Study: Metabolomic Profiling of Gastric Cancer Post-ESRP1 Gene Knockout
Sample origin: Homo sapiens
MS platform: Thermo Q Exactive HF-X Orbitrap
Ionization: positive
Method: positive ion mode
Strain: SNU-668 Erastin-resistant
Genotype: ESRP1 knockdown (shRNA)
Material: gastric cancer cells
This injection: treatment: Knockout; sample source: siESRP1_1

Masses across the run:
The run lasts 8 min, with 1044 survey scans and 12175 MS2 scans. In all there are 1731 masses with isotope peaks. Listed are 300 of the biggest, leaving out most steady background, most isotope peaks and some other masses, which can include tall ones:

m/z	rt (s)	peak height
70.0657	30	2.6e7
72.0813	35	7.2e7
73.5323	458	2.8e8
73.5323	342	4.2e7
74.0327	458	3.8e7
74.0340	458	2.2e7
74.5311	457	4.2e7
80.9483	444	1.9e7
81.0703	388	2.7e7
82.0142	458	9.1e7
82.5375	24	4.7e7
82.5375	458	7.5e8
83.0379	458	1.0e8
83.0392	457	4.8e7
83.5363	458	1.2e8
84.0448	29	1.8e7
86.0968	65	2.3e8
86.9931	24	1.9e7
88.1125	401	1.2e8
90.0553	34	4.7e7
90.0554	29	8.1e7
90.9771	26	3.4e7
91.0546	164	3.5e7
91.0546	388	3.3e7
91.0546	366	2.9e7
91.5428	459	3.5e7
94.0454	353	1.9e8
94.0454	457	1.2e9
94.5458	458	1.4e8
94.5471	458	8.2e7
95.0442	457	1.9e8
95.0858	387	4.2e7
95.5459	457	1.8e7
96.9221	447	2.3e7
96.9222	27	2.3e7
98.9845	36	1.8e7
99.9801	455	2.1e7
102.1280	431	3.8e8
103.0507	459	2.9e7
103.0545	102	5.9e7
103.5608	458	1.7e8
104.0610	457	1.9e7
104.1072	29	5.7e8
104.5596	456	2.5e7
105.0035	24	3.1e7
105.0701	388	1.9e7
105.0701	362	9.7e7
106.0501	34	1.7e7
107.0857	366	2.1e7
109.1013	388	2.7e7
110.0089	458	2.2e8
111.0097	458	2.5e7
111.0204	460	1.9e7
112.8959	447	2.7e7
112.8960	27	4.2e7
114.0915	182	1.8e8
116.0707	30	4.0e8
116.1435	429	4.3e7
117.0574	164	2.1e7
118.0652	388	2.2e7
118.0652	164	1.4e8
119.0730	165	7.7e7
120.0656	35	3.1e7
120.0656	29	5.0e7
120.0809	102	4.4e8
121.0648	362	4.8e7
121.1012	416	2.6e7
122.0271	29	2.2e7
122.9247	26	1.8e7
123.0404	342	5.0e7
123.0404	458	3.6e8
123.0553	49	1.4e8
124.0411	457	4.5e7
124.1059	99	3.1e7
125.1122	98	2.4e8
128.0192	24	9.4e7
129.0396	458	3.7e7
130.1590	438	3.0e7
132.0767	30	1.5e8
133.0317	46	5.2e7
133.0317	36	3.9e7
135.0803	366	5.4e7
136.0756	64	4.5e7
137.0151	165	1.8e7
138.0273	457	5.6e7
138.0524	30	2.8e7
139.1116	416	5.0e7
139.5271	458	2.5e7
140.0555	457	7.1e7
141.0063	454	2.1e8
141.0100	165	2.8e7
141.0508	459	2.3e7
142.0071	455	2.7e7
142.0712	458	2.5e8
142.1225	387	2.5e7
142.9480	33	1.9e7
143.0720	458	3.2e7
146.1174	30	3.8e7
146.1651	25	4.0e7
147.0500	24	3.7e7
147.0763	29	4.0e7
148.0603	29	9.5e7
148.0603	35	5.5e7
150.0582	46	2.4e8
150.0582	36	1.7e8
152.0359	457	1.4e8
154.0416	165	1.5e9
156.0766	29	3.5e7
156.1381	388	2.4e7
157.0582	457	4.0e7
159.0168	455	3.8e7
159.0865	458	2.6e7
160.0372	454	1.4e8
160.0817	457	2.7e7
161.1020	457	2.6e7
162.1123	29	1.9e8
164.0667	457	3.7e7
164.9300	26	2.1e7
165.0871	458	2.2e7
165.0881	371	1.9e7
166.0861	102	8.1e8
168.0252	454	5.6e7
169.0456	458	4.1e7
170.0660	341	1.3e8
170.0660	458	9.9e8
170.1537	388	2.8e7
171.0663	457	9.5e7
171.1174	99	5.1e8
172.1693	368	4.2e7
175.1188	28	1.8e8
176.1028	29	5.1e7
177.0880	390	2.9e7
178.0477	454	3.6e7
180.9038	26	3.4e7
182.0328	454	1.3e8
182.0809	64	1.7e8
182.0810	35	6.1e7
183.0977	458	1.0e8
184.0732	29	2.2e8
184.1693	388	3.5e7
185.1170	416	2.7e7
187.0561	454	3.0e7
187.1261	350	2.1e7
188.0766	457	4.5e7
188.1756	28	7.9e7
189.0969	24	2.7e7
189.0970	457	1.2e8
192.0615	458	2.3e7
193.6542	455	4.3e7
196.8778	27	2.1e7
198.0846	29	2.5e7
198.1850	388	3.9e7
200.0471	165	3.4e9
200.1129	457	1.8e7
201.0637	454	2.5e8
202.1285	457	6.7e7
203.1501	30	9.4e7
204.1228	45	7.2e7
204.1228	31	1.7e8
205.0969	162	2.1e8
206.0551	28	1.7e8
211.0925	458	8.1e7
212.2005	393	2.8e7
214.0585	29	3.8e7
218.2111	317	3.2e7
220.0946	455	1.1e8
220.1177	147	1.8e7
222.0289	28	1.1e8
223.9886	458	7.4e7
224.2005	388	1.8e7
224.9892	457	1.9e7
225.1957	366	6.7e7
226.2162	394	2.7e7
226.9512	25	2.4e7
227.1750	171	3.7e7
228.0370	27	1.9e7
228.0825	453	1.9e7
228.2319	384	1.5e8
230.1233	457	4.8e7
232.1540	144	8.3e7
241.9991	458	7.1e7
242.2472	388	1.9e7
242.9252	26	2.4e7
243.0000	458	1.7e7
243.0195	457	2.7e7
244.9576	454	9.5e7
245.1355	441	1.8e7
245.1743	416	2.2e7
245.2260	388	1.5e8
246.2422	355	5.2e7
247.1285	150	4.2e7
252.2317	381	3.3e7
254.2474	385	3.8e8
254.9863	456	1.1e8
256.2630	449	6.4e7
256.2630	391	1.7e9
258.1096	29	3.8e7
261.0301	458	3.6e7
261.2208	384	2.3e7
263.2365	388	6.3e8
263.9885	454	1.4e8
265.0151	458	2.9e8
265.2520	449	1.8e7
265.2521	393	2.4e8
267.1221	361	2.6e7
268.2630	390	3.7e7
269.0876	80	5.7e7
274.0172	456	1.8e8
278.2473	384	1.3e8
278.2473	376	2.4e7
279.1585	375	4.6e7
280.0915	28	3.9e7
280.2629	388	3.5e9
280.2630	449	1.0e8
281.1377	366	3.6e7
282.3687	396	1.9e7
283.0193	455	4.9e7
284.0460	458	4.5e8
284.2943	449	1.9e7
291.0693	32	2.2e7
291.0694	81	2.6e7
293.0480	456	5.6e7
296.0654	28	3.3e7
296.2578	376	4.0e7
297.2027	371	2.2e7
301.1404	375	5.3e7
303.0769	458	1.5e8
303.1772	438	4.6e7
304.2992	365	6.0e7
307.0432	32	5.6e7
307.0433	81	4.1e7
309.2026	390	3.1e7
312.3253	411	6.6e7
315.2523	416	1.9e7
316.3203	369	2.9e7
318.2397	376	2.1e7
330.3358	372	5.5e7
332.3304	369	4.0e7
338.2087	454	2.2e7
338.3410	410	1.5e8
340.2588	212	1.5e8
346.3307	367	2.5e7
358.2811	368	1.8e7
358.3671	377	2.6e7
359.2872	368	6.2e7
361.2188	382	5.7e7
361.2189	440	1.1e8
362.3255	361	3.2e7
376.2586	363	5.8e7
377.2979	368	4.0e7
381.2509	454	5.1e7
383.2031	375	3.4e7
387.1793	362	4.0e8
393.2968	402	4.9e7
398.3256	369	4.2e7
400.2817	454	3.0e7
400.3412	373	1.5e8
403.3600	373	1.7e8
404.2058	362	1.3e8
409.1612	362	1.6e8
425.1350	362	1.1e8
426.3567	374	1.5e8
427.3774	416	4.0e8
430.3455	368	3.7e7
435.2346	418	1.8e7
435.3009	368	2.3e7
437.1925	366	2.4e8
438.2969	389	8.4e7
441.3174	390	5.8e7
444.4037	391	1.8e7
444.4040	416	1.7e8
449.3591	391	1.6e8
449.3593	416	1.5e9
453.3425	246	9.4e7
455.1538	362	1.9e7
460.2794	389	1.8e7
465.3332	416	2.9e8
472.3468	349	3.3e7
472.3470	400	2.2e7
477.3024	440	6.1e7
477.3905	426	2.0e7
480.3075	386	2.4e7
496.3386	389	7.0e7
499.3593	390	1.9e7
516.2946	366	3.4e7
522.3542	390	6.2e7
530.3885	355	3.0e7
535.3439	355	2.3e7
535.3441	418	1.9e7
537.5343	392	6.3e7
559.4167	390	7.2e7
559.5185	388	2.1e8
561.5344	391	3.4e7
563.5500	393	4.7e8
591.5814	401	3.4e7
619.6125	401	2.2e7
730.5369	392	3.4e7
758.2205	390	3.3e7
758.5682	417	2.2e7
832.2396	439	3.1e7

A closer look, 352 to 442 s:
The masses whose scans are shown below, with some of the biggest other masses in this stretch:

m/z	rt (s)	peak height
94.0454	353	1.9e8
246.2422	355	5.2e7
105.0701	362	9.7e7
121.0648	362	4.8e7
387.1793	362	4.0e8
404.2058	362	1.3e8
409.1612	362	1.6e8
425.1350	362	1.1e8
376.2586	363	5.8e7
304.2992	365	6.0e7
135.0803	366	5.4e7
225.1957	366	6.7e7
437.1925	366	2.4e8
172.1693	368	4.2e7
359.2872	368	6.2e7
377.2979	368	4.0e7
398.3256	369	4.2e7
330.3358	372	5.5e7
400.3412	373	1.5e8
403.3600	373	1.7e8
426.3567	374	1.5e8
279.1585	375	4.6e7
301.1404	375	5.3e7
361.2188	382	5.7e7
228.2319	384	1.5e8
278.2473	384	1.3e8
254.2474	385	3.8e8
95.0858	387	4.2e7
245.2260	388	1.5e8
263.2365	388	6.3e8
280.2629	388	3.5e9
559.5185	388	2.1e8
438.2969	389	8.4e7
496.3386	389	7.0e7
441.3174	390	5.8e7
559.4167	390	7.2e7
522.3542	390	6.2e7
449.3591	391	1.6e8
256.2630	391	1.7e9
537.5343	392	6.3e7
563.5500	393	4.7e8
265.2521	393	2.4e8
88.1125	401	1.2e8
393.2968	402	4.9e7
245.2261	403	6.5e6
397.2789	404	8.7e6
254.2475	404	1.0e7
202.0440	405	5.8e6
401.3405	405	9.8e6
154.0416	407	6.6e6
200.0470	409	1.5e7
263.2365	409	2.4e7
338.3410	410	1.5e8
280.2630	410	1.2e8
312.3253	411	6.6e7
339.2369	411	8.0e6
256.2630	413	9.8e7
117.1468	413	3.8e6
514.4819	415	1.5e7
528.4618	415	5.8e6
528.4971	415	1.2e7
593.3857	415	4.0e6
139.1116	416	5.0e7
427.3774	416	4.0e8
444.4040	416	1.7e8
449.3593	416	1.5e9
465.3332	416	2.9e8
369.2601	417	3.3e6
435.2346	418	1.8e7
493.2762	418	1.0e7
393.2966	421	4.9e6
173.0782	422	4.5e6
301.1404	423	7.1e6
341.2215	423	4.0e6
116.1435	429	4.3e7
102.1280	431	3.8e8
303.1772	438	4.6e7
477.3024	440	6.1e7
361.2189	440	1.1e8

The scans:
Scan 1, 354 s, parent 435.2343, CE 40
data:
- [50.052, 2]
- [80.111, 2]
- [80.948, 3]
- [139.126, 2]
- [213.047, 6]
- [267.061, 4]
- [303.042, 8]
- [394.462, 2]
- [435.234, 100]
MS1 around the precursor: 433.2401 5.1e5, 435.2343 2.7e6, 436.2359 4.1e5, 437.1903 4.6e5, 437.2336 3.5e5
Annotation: Ion formula probably C19H40KO8+. This ion alone may not settle the call.

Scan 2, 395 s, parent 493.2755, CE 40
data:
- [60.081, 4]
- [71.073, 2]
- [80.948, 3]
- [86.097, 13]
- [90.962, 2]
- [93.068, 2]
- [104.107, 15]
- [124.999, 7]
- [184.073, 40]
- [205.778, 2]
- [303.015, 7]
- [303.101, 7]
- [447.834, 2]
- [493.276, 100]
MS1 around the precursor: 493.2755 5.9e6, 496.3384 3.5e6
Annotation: Small ions: 104.107 C5H14NO+, 86.097 C5H12N+, 60.081 C3H10N+.

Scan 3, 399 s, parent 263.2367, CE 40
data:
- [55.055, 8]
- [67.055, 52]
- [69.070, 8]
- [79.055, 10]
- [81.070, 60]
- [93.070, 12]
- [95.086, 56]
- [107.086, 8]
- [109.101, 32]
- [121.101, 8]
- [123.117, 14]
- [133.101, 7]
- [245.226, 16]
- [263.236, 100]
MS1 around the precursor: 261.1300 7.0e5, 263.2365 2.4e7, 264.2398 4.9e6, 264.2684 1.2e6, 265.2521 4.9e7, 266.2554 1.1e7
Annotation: Composition C18H31O+; not identified further.
Peak formulas, by exact mass:
- 55.055: C4H7+
- 67.055: C5H7+
- 69.070: C5H9+
- 79.055: C6H7+
- 81.070: C6H9+
- 93.070: C7H9+
- 95.086: C7H11+
- 107.086: C8H11+
- 109.101: C8H13+
- 121.101: C9H13+
- 123.117: C9H15+
- 133.101: C10H13+
- 245.226: C18H29+
- 263.236: C18H31O+ (precursor)

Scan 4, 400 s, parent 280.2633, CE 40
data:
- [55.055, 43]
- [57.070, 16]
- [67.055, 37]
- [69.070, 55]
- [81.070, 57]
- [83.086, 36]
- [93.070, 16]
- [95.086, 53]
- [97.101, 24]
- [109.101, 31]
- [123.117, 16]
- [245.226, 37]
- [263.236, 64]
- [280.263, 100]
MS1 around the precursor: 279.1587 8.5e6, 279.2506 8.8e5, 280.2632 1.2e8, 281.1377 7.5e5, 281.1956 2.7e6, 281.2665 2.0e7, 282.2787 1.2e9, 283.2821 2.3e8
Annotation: Composition C18H34NO+; not identified further. May be an in-source fragment.
Peak formulas, by exact mass:
- 55.055: C4H7+
- 57.070: C4H9+
- 67.055: C5H7+
- 69.070: C5H9+
- 81.070: C6H9+
- 83.086: C6H11+
- 93.070: C7H9+
- 95.086: C7H11+
- 97.101: C7H13+
- 109.101: C8H13+
- 123.117: C9H15+
- 245.226: C18H29+
- 263.236: C18H31O+
- 280.263: C18H34NO+ (precursor)

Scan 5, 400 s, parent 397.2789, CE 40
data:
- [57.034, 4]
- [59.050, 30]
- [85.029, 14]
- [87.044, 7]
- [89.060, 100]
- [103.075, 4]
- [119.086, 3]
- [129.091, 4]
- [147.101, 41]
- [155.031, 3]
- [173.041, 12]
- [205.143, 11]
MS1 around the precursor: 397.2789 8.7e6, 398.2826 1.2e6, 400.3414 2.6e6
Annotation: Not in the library, but it fragments like PPG (7) (CC(O)COC(C)COC(C)COC(C)COC(C)COC(C)COC(C)CO) offset by -28.0313 = -C2H4. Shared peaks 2, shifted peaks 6. Likely C19H40O8, observed as [M+H]+. The formula is firmer than the structure.
Peak formulas, by exact mass:
- 57.034: C3H5O+
- 59.050: C3H7O+
- 89.060: C4H9O2+
- 129.091: C7H13O2+
- 147.101: C7H15O3+
- 205.143: C10H21O4+

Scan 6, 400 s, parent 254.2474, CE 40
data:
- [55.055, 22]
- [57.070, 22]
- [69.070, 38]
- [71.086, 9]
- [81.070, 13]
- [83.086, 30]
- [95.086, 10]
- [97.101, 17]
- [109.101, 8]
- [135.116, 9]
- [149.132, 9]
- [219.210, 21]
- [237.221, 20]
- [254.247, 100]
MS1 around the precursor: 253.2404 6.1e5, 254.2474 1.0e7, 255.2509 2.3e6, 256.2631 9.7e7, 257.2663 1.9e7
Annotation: Level 3: related to the [M+H-H2O]+ ion of 16-hydroxypalmitic acid, O=C(O)CCCCCCCCCCCCCCCO, with +HN -O (-0.9840 Da). (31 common, 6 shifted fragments) That gives C16H32NO+. Probably O replaced by NH (such as acid to amide); the site is not known.
Peak formulas, by exact mass:
- 55.055: C4H7+
- 57.070: C4H9+
- 69.070: C5H9+
- 71.086: C5H11+
- 81.070: C6H9+
- 83.086: C6H11+
- 95.086: C7H11+
- 97.101: C7H13+
- 109.101: C8H13+
- 135.116: C10H15+
- 237.221: C16H29O+
- 254.247: C16H32NO+ (precursor)

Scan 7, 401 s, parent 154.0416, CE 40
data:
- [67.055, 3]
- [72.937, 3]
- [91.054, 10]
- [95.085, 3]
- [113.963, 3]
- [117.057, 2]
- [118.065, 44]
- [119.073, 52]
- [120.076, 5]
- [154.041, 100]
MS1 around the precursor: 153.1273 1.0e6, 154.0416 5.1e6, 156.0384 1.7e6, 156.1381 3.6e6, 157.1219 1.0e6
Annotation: Composition C8H9ClN+; not identified further. May be an in-source fragment.
Peak formulas, by exact mass:
- 67.055: C5H7+
- 91.054: C7H7+
- 118.065: C8H8N+
- 119.073: C8H9N+•
- 154.041: C8H9ClN+ (precursor)

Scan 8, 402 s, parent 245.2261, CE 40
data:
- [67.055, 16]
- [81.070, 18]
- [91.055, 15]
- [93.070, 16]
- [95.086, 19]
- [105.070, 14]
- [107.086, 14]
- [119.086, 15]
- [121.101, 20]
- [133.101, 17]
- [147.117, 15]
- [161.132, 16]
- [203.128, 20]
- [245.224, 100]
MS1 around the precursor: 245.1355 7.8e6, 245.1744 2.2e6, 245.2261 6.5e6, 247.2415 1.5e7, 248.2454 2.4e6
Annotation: Composition C18H29+; not identified further.
Peak formulas, by exact mass:
- 67.055: C5H7+
- 81.070: C6H9+
- 91.055: C7H7+
- 93.070: C7H9+
- 95.086: C7H11+
- 105.070: C8H9+
- 107.086: C8H11+
- 119.086: C9H11+
- 121.101: C9H13+
- 133.101: C10H13+
- 147.117: C11H15+
- 161.132: C12H17+

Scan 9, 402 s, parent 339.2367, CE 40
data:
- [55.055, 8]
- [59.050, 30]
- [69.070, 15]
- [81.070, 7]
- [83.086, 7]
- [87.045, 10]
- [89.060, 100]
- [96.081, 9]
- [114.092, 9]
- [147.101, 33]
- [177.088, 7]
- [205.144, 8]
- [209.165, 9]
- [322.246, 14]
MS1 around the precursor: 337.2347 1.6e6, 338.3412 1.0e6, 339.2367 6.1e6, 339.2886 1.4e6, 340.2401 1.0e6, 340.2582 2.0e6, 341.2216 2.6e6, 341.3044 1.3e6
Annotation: Likely formula C16H34O7 ([M+H]+, ion C16H35O7+).
Candidates for C16H34O7 [M+H]+, with the chance of each:
- 0.09 CC(O)COC(C)COC(C)COC(C)COCCOCCO
- 0.03 CC(CO)OCC(C)OCC(C)OCC(C)OCCOCCO (in silico)
- 0.88 none of these
Peak formulas, by exact mass:
- 55.055: C4H7+
- 59.050: C3H7O+
- 69.070: C5H9+
- 81.070: C6H9+
- 83.086: C6H11+
- 87.045: C4H7O2+
- 89.060: C4H9O2+
- 147.101: C7H15O3+
- 205.144: C10H21O4+

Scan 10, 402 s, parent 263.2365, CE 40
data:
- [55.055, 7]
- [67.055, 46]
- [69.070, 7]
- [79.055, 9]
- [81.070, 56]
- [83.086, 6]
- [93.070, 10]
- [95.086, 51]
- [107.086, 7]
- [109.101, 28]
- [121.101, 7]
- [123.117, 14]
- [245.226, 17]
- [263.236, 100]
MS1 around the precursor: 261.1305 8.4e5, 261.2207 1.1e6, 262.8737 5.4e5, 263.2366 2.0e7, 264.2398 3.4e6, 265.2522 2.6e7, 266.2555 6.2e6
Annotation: Composition C18H31O+; not identified further.
Peak formulas, by exact mass:
- 55.055: C4H7+
- 67.055: C5H7+
- 69.070: C5H9+
- 79.055: C6H7+
- 81.070: C6H9+
- 83.086: C6H11+
- 93.070: C7H9+
- 95.086: C7H11+
- 107.086: C8H11+
- 109.101: C8H13+
- 121.101: C9H13+
- 123.117: C9H15+
- 245.226: C18H29+
- 263.236: C18H31O+ (precursor)

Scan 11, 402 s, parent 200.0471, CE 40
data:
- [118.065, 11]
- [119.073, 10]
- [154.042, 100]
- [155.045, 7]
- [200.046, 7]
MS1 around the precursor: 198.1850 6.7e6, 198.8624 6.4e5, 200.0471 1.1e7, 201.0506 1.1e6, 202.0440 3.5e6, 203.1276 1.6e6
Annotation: C9H10ClNO2, seen as [M+H]+. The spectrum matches Fenclonine, c1cc(CC(N)C(=O)O)ccc1Cl (MSI level 2).
Peak formulas, by exact mass:
- 118.065: C8H8N+
- 119.073: C8H9N+•
- 154.042: C8H9ClN+
- 200.046: C9H11ClNO2+ (precursor)

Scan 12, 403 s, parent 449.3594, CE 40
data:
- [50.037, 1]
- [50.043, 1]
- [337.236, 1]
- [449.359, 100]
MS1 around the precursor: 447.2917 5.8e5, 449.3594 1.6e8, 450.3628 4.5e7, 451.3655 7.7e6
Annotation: Likely formula C26H50O4 ([M+Na]+, ion C26H50NaO4+).
Candidates for C26H50O4 [M+Na]+, with the chance of each:
- 0.27 Dioctyl sebacate, CCCCCCCCOC(=O)CCCCCCCCC(=O)OCCCCCCCC
- 0.13 bis (2ethylhexyl) sebacate, CCCCC(CC)COC(=O)CCCCCCCCC(=O)OCC(CC)CCCC
- 0.11 bis(6-methylheptyl) decanedioate, CC(C)CCCCCOC(=O)CCCCCCCCC(=O)OCCCCCC(C)C
- 0.04 bis(6-methylheptyl) 2,3-di(propan-2-yl)butanedioate, CC(C)CCCCCOC(=O)C(C(C)C)C(C(=O)OCCCCCC(C)C)C(C)C
- 0.04 10-O-(2-ethylhexyl) 1-O-octyl decanedioate, CCCCCCCCOC(=O)CCCCCCCCC(=O)OCC(CC)CCCC
- 0.41 none of these
Peak formulas, by exact mass:
- 337.236: C18H34NaO4+
- 449.359: C26H50NaO4+ (precursor)

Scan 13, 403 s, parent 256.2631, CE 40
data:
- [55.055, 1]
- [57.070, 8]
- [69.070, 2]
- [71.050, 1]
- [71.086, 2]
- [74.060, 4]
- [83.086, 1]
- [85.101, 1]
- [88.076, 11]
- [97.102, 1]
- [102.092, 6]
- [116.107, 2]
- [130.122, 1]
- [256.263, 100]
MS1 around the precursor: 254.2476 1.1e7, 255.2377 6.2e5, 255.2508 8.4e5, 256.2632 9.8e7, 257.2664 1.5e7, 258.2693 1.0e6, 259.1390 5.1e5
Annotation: Level 2: Palmitamide | C16H33NO | [M+H]+ | CCCCCCCCCCCCCCCC(N)=O Lipid shorthand: FA 16:0 amide. Chain, branch and double-bond positions are not determined.
Peak formulas, by exact mass:
- 55.055: C4H7+
- 57.070: C4H9+
- 69.070: C5H9+
- 71.050: C4H7O+
- 71.086: C5H11+
- 74.060: C3H8NO+
- 83.086: C6H11+
- 85.101: C6H13+
- 88.076: C4H10NO+
- 97.102: C7H13+
- 102.092: C5H12NO+
- 116.107: C6H14NO+
- 130.122: C7H16NO+
- 256.263: C16H34NO+ (precursor)

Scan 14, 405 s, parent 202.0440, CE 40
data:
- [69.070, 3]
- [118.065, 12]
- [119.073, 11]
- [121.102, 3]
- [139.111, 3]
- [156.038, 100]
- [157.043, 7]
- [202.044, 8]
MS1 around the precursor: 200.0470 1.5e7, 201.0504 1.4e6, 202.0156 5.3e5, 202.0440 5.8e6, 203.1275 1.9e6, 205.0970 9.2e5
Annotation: Composition C9H11ClNO2+; not identified further. The selected precursor is its M+2 isotope peak.

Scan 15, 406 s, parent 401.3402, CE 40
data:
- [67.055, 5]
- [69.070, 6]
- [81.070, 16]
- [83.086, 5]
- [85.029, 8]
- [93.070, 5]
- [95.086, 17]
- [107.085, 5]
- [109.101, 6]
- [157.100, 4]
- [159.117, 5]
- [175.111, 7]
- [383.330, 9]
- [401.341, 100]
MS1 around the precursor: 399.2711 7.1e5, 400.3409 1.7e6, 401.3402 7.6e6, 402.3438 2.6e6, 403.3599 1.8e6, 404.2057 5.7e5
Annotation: Tentatively 7-Oxocholesterol, CC(C)CCCC(C)C1CCC2C3C(=O)C=C4CC(O)CCC4(C)C3CCC12C or a related isomer (C27H44O2, [M+H]+). Class: Steroids and steroid derivatives.
Peak formulas, by exact mass:
- 67.055: C5H7+
- 69.070: C5H9+
- 81.070: C6H9+
- 83.086: C6H11+
- 85.029: C4H5O2+
- 93.070: C7H9+
- 95.086: C7H11+
- 107.085: C8H11+
- 109.101: C8H13+
- 159.117: C12H15+
- 175.111: C12H15O+
- 401.341: C27H45O2+ (precursor)

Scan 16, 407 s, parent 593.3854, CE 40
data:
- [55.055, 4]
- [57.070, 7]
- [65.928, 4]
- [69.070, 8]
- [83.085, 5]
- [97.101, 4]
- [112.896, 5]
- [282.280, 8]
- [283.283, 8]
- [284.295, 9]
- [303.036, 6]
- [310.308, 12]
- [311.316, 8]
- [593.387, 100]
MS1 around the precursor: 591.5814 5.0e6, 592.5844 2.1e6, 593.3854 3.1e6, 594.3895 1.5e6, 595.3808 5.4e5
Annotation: Small ions: 97.101 C7H13+, 83.085 C6H11+, 69.070 C5H9+, 57.070 C4H9+, 55.055 C4H7+.

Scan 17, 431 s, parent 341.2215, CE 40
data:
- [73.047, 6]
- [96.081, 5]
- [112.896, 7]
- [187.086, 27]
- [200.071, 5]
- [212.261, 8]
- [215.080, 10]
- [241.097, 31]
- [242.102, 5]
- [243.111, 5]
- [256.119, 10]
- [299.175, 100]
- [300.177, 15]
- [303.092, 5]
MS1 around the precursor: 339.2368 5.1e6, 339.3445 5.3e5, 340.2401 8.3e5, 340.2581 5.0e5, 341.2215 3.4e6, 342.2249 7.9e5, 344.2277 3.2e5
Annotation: Mass differences fit C3H6 to 299.175. Formula candidates: C21H29N2O2+ 0.52. If C21H29N2O2+: fragments: 299.175 C18H23N2O2+, 241.097 C14H13N2O2+, 200.071 C12H10NO2+, 187.086 C11H11N2O+, 96.081 C6H10N+.

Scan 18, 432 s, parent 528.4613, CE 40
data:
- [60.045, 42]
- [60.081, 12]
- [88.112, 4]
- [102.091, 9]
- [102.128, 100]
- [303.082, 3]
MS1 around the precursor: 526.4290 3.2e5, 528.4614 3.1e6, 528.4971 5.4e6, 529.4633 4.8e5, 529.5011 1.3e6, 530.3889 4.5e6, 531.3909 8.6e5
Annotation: Small ions: 102.128 C6H16N+, 102.091 C5H12NO+, 60.081 C3H10N+, 60.045 C2H6NO+. Formula candidates: C31H62NO5+ 0.93. The spectrum may be mixed.

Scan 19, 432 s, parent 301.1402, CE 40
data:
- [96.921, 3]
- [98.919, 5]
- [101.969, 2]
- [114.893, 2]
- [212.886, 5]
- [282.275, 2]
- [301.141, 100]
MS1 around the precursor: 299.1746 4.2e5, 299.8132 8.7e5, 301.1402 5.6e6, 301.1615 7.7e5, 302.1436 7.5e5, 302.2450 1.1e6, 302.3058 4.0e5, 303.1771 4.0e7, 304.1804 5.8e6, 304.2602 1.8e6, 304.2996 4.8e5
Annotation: Composition C16H22NaO4+; not identified further. This ion alone may not settle the call.

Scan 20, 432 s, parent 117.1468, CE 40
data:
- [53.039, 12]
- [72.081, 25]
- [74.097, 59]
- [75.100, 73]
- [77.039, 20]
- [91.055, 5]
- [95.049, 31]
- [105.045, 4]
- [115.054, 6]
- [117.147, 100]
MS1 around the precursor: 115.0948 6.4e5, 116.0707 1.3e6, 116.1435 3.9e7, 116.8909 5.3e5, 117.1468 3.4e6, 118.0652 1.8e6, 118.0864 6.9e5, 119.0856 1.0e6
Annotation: Composition C7H18N+; not identified further. The selected precursor is its M+1 isotope peak.

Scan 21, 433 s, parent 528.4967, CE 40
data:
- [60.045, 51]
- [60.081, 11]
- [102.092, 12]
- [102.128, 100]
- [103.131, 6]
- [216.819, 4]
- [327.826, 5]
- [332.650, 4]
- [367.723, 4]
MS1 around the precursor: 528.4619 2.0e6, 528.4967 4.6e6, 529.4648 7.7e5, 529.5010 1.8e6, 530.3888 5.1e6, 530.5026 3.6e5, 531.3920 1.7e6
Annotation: Small ions: 102.128 C6H16N+, 102.092 C5H12NO+, 60.081 C3H10N+, 60.045 C2H6NO+. Formula candidates: C32H66NO4+ 0.72.

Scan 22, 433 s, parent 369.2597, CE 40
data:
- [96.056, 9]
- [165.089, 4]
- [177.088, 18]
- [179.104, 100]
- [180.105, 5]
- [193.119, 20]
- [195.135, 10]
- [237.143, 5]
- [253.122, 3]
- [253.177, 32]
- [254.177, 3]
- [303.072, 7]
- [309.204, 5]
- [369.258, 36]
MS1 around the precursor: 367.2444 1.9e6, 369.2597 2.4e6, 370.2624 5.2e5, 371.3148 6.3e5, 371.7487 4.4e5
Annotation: Small ions: 96.056 C4H6N3+. Formula candidates: C17H33N6O3+ 0.32.

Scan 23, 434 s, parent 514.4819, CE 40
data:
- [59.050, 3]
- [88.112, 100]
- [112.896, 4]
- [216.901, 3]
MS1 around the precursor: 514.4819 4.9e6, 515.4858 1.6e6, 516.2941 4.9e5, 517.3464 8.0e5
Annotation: Ion formula probably C31H64NO4+. This scan alone may not settle the call.

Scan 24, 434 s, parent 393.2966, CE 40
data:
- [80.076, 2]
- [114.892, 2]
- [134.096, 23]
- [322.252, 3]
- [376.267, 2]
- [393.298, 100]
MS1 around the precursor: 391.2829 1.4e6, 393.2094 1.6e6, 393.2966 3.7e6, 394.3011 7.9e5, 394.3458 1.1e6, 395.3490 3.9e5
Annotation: Small ions: 134.096 C9H12N+. Formula candidates: C19H41N2O6+ 0.14.

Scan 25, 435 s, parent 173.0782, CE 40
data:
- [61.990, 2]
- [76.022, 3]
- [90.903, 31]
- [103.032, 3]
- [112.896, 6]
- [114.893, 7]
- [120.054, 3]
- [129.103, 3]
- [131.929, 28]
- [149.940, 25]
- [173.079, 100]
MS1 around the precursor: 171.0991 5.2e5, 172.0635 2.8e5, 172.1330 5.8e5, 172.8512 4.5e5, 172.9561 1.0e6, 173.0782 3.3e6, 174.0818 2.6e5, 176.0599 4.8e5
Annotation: Likely inorganic or metal-containing ion.

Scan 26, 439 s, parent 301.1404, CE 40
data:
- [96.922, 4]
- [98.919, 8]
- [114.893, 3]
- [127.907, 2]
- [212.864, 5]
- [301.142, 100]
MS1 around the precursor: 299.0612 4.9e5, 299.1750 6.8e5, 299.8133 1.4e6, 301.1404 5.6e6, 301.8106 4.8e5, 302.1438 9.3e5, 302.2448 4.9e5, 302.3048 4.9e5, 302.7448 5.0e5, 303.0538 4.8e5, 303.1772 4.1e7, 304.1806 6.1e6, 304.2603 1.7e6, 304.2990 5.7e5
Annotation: Ion formula probably C16H22NaO4+.

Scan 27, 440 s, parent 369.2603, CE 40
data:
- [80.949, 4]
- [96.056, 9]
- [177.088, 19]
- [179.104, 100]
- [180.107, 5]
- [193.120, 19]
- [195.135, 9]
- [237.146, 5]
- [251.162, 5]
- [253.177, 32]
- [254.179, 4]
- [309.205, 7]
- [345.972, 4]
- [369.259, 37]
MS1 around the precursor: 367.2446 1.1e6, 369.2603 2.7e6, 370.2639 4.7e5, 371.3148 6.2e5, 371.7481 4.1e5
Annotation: Not annotated.

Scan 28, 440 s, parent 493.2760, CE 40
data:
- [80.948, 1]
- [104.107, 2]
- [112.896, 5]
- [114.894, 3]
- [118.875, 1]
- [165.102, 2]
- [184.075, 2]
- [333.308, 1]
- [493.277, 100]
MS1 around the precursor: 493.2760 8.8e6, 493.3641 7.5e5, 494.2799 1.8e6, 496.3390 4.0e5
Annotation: Composition C22H46KO9+; not identified further. This ion alone may not settle the call.

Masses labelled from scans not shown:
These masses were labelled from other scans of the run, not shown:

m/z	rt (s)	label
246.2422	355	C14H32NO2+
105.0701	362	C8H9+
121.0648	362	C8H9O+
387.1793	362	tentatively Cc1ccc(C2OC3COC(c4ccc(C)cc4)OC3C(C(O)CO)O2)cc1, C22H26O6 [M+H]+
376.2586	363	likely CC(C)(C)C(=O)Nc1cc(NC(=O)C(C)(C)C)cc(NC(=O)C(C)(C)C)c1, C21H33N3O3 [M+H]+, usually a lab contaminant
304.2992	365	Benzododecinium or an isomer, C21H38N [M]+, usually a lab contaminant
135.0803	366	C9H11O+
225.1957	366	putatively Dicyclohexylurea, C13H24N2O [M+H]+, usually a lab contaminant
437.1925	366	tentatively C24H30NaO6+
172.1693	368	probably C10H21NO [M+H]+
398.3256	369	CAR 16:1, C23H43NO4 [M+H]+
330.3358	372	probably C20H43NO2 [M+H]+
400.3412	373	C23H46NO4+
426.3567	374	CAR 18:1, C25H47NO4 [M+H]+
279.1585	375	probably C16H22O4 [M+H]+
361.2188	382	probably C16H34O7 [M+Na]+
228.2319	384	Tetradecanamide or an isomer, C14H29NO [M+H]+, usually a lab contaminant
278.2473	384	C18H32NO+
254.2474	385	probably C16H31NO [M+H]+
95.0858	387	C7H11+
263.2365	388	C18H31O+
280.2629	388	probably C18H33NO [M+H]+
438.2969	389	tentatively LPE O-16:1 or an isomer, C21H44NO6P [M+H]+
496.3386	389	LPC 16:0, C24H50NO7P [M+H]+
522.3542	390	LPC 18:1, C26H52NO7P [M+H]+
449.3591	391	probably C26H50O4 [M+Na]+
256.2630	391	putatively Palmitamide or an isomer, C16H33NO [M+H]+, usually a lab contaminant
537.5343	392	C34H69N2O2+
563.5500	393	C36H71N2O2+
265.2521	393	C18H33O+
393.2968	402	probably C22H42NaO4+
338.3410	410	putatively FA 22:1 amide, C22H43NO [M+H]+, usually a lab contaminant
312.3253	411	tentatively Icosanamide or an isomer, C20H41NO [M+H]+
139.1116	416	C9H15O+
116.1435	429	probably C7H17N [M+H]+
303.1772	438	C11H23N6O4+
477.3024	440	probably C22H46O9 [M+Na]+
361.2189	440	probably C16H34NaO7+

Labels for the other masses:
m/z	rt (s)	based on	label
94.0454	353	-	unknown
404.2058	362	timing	probably [M+NH4]+ of the molecule that gives 387.1793 (C22H26O6)
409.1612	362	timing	probably [M+Na]+ of the molecule that gives 387.1793 (C22H26O6)
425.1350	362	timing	probably [M+K]+ of the molecule that gives 387.1793 (C22H26O6)
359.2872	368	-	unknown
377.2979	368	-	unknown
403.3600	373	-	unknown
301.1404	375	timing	probably [M+Na]+ of the molecule that gives 279.1585 (C16H22O4)
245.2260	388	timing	probably [M+H-H2O]+ of the molecule that gives 263.2365 (C18H30O)
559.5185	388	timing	probably [2M+H]+ of the molecule that gives 280.2629 (C18H33NO)
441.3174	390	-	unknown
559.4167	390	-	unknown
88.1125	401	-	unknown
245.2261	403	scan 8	C18H29+
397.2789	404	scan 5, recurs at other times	probably C19H40O8 [M+H]+ (perhaps background, or a peak's tail)
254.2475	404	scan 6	C16H32NO+
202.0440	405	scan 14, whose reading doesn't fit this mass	unknown
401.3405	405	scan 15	tentatively 7-Oxocholesterol or an isomer, C27H44O2 [M+H]+
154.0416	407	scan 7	C8H9ClN+
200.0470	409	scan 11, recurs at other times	putatively Fenclonine, C9H10ClNO2 [M+H]+, often an added standard (perhaps background, or a peak's tail)
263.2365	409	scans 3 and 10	C18H31O+
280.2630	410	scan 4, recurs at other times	C18H34NO+ (perhaps background, or a peak's tail)
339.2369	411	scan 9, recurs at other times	probably C16H34O7 [M+H]+ (perhaps background, or a peak's tail)
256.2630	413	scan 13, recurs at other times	putatively Palmitamide or an isomer, C16H33NO [M+H]+, usually a lab contaminant (perhaps background, or a peak's tail)
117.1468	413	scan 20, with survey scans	probably an isotope peak of 116.1435
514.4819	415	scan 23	tentatively C31H64NO4+
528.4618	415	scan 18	unknown
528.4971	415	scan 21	unknown
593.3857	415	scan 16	unknown
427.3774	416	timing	probably [M+H]+ of the molecule that gives 449.3593 (C26H50O4)
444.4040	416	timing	probably [M+NH4]+ of the molecule that gives 449.3593 (C26H50O4)
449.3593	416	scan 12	probably C26H50O4 [M+Na]+
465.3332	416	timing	probably [M+K]+ of the molecule that gives 449.3593 (C26H50O4)
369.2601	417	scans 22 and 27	unknown
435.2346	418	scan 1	tentatively C19H40KO8+
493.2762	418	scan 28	probably C22H46KO9+
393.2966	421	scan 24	unknown
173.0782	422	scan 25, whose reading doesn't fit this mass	unknown
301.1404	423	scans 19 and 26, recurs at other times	probably C16H22NaO4+ (perhaps background, or a peak's tail)
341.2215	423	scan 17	unknown
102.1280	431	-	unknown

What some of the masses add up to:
- At 362 s, 4 masses probably come from one molecule, tentatively Cc1ccc(C2OC3COC(c4ccc(C)cc4)OC3C(C(O)CO)O2)cc1 (C22H26O6): 387.1793 [M+H]+, 409.1612 [M+Na]+, 404.2058 [M+NH4]+ and 425.1350 [M+K]+.
- At 375 s, 2 masses probably come from one molecule, C16H22O4: 279.1585 [M+H]+ and 301.1404 [M+Na]+.
- At 388 s, 2 masses probably come from one molecule, C18H33NO: 280.2629 [M+H]+ and 559.5185 [2M+H]+.
- At 388 s, 2 masses probably come from one molecule, C18H30O: 263.2365 [M+H]+ and 245.2260 [M+H-H2O]+.
- At 416 s, 4 masses probably come from one molecule, C26H50O4: 449.3593 [M+Na]+, 427.3774 [M+H]+, 444.4040 [M+NH4]+ and 465.3332 [M+K]+.